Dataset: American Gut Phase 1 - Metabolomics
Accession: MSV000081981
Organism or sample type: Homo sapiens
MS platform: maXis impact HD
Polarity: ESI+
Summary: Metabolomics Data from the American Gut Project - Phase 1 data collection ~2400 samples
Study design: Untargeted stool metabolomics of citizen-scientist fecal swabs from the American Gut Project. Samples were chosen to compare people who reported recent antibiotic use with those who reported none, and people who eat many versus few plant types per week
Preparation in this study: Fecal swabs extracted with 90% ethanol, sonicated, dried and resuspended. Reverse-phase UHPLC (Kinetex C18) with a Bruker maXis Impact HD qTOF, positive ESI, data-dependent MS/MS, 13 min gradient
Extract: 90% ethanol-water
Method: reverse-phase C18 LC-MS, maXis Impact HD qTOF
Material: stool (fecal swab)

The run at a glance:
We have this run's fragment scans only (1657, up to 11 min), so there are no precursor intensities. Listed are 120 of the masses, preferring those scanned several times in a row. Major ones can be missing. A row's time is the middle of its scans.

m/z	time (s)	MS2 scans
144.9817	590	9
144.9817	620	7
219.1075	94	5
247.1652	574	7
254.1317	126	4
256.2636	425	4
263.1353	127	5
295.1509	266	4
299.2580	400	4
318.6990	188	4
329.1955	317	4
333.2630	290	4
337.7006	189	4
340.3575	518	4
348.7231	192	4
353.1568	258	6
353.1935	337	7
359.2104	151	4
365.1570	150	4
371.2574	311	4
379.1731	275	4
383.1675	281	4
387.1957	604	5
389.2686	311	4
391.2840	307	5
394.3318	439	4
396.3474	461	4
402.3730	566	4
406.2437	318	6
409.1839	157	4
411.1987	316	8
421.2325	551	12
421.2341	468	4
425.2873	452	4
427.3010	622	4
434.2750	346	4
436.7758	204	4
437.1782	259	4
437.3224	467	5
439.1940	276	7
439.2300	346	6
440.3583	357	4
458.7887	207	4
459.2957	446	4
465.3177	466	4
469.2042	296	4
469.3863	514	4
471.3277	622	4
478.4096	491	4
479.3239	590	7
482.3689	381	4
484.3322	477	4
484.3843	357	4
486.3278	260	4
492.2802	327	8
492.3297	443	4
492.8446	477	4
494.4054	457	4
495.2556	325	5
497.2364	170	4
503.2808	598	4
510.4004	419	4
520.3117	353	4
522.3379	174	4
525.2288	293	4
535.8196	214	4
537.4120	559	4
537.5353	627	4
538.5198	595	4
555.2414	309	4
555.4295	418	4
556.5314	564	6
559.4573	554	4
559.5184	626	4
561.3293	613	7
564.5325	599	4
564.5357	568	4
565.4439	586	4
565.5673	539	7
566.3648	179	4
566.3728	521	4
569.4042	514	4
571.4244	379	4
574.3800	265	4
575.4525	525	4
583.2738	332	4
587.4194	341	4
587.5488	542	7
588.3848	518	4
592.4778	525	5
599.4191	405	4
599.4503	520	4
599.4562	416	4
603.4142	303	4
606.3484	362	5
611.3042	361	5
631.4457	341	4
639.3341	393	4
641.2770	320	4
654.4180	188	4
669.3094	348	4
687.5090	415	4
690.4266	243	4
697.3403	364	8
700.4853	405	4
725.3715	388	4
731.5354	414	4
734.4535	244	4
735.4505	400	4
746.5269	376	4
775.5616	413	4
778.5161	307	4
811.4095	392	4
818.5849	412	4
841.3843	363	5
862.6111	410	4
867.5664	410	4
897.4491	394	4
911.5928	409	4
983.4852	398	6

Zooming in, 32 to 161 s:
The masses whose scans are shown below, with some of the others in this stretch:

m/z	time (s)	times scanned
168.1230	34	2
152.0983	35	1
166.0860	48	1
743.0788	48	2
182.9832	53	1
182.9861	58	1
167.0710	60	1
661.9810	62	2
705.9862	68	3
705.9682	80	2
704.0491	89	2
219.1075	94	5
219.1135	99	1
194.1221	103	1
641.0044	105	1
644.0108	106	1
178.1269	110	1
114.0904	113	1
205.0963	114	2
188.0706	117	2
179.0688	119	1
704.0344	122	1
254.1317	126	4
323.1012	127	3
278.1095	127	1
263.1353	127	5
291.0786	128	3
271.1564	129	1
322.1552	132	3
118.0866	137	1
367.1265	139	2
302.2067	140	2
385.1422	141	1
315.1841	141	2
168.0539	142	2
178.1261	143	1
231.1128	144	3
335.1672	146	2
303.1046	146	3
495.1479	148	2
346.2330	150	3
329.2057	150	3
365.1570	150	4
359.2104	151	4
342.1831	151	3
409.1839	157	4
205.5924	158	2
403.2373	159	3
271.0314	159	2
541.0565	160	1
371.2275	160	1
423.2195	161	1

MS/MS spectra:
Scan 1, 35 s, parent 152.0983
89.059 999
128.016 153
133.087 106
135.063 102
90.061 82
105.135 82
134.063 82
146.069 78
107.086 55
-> No confident formula. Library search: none.

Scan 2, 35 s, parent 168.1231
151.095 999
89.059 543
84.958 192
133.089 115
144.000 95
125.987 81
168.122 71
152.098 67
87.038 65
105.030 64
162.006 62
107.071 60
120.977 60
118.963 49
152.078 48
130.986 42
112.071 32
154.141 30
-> Likely Triethylene glycol, OCCOCCOCCO (C6H14O4, [M+NH4]+). This scan alone may not settle the call.
Peak formulas, by exact mass: m/z 89.059 C4H9O2+; m/z 151.095 C6H15O4+ (loss of NH3); m/z 168.122 C6H18NO4+ precursor
Chance of each structure for C6H14O4 [M+NH4]+: 0.77 Triethylene glycol, OCCOCCOCCO; 0.23 not listed

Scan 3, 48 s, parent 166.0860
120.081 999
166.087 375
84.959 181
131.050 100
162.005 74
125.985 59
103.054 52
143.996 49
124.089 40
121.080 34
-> Likely Phenylalanine, NC(Cc1ccccc1)C(=O)O (C9H11NO2, [M+H]+).
Peak formulas, by exact mass: m/z 103.054 C8H7+ (loss of CH5NO2); m/z 120.081 C8H10N+ phenylalanine immonium; m/z 131.050 C9H7O+ (loss of H2O + NH3); m/z 166.087 C9H12NO2+ precursor
Chance of each structure for C9H11NO2 [M+H]+: 0.89 Phenylalanine, NC(Cc1ccccc1)C(=O)O; 0.11 not listed

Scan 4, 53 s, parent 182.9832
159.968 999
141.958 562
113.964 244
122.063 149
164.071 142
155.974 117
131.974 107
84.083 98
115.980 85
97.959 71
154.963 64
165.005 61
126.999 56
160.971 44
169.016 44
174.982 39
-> Likely inorganic or metal-containing ion.

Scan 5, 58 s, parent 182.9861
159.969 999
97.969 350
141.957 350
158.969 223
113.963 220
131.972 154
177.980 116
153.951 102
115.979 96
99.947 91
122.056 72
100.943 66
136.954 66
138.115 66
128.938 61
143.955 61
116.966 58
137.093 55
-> Likely inorganic or metal-containing ion.

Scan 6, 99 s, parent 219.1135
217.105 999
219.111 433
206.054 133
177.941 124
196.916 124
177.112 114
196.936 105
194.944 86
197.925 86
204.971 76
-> Tentative composition C12H15N2O2+. This scan alone may not settle the call.

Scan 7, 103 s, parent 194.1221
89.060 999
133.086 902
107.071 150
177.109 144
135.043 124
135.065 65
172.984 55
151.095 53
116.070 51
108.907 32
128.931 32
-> Fragments with one fitting formula: 89.060 C4H9O2+. No confident formula. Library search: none.

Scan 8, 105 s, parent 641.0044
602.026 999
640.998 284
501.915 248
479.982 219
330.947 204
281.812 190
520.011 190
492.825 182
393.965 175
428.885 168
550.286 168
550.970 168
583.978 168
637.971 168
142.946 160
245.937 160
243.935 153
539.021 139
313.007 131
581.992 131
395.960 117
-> Likely inorganic or metal-containing ion.

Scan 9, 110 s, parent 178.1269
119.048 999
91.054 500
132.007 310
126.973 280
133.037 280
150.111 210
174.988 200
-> No confident formula. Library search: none.

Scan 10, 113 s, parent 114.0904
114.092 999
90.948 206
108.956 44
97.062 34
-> Likely inorganic or metal-containing ion. This scan alone may not settle the call.

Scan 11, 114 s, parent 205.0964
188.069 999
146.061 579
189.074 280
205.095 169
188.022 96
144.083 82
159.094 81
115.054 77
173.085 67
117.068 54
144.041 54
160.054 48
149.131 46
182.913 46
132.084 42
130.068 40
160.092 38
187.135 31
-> Likely Tryptophan, NC(Cc1c[nH]c2ccccc12)C(=O)O (C11H12N2O2, [M+H]+). This scan alone may not settle the call.
Peak formulas, by exact mass: m/z 115.054 C9H7+ (loss of C2H6N2O2); m/z 188.069 C11H10NO2+ (loss of NH3); m/z 205.095 C11H13N2O2+ precursor
Chance of each structure for C11H12N2O2 [M+H]+: 0.87 Tryptophan, NC(Cc1c[nH]c2ccccc12)C(=O)O; 0.13 not listed

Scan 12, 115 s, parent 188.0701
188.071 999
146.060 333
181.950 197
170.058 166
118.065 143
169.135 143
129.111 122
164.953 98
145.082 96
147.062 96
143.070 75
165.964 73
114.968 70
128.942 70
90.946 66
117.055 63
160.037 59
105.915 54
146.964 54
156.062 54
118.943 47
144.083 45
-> Comes out with scan 11, and the two masses fit one molecule, C11H12N2O2, as [M+H]+ there and [M+H-NH3]+ here. That would make the ion C11H10NO2+.

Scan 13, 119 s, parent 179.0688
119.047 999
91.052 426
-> Tentative composition C8H12NaO3+. This scan alone may not settle the call.
Peak formulas, by exact mass: m/z 119.047 C6H8NaO+ (loss of C2H4O2)

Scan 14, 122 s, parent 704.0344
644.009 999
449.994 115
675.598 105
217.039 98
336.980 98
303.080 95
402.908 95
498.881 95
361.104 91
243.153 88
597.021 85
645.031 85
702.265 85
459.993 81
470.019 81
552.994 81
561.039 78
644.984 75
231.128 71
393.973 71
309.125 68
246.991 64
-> Candidate ion formulas, none certain: C19H22F3NO22P+ 0.50; C18H21F3N3O21S+ 0.50. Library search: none.

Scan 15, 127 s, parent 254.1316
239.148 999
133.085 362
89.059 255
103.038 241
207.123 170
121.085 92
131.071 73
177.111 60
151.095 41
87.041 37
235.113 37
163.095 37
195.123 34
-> Fragments with one fitting formula: 121.085 C5H13O3+. No confident formula. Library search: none.

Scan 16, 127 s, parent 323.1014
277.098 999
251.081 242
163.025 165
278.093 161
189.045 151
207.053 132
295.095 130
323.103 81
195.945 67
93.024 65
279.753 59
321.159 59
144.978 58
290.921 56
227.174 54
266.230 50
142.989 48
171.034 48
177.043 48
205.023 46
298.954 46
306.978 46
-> Likely metal adduct ion.

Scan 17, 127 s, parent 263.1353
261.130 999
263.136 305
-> Tentative composition C12H20N2NaO3+. This ion alone may not settle the call.

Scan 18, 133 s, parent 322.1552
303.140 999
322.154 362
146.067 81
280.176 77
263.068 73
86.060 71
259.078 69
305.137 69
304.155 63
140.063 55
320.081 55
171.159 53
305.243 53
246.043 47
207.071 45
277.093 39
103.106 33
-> Tentative composition C19H20N3O2+. This scan alone may not settle the call.

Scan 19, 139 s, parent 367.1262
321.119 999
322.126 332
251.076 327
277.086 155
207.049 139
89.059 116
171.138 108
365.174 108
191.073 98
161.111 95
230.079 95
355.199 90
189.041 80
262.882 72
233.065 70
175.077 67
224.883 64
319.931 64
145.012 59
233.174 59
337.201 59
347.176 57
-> Tentative composition C18H18F3N2O3+.
Peak formulas, by exact mass: m/z 175.077 C8H12FO3+ (loss of C10H6F2N2); m/z 321.119 C17H16F3N2O+ (loss of CH2O2)

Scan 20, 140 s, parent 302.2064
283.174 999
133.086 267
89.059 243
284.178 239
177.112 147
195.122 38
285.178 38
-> Likely magnesium adduct ion: MgC16H31O2Na+.

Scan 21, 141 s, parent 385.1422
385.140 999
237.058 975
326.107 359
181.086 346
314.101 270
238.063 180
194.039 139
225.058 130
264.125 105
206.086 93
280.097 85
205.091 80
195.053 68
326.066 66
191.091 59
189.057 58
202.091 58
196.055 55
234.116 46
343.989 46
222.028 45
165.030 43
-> Tentative composition C17H25N2O6S+. This scan alone may not settle the call.
Peak formulas, by exact mass: m/z 181.086 C10H13O3+; m/z 189.057 C8H13O3S+ (loss of C9H12N2O3); m/z 191.091 C8H15O5+ (loss of C9H10N2OS); m/z 194.039 C10H10O2S+•; m/z 225.058 C11H13O3S+ (loss of C6H12N2O3); m/z 234.116 C10H20NO3S+ (loss of C7H5NO3); m/z 237.058 C12H13O3S+ (loss of C5H12N2O3); m/z 264.125 C11H22NO4S+ (loss of C6H3NO2); m/z 280.097 C17H14NO3+; m/z 326.107 C15H20NO5S+ (loss of C2H5NO); m/z 385.140 C17H25N2O6S+ precursor

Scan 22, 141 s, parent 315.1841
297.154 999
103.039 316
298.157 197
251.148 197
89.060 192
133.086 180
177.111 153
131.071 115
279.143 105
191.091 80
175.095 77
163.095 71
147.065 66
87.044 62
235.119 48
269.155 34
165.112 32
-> Likely magnesium adduct ion: MgC15H31O3S+.

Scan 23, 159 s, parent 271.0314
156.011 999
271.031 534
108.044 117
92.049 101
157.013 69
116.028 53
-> [M+H]+, C9H10N4O2S2, Cc1nnc(NS(=O)(=O)c2ccc(N)cc2)s1, sulfamethizole [level 2] Stereochemistry is not determined.
Peak formulas, by exact mass: m/z 92.049 C6H6N+ (loss of C3H5N3O2S2); m/z 108.044 C6H6NO+ (loss of C3H5N3OS2); m/z 116.028 C3H6N3S+ (loss of C6H5NO2S); m/z 156.011 C6H6NO2S+ (loss of C3H5N3S); m/z 271.031 C9H11N4O2S2+ precursor

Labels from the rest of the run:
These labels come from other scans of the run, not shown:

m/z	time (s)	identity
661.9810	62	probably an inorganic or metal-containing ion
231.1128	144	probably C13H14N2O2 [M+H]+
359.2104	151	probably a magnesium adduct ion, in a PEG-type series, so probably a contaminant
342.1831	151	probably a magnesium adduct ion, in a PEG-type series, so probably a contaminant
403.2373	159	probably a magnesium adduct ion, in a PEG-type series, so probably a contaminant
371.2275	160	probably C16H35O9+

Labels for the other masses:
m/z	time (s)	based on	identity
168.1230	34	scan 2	likely Triethylene glycol, C6H14O4 [M+NH4]+, usually a lab contaminant
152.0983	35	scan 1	not assigned
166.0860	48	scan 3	likely Phenylalanine, C9H11NO2 [M+H]+
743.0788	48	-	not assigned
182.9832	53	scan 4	probably an inorganic or metal-containing ion
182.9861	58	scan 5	probably an inorganic or metal-containing ion
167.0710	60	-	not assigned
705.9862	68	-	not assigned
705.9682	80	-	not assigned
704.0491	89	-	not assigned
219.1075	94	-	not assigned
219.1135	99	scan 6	tentatively C12H15N2O2+
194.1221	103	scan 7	not assigned
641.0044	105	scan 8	probably an inorganic or metal-containing ion
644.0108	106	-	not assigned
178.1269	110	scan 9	not assigned
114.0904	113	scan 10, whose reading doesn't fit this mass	not assigned
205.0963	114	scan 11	likely Tryptophan, C11H12N2O2 [M+H]+
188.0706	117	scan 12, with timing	probably [M+H-NH3]+ of the molecule that gives 205.0963 (likely Tryptophan)
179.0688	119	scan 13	tentatively C8H12NaO3+
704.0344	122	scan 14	not assigned
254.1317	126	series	likely an ethoxylated polymer, in a series 44.026 Da apart in neutral mass
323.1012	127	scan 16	probably a metal adduct ion
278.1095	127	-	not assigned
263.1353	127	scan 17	tentatively C12H20N2NaO3+
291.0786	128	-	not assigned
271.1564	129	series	likely an ethoxylated polymer, in a series 44.026 Da apart in neutral mass
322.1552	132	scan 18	tentatively C19H20N3O2+
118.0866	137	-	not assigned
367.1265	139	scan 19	tentatively C18H18F3N2O3+
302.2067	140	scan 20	probably a magnesium adduct ion
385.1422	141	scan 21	tentatively C17H25N2O6S+
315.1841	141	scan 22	probably a magnesium adduct ion, in a PEG-type series, so probably a contaminant
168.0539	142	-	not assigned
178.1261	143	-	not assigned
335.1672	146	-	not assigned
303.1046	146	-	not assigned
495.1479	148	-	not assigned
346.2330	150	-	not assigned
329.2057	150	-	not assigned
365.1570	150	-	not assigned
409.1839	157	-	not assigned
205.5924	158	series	likely an ethoxylated polymer, in a series 44.026 Da apart in neutral mass
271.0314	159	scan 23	putatively sulfamethizole, C9H10N4O2S2 [M+H]+, often an added standard
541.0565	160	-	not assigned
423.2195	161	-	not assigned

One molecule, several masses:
- At 114 s, 2 masses probably come from one molecule, likely Tryptophan (C11H12N2O2): 205.0963 [M+H]+ and 188.0706 [M+H-NH3]+.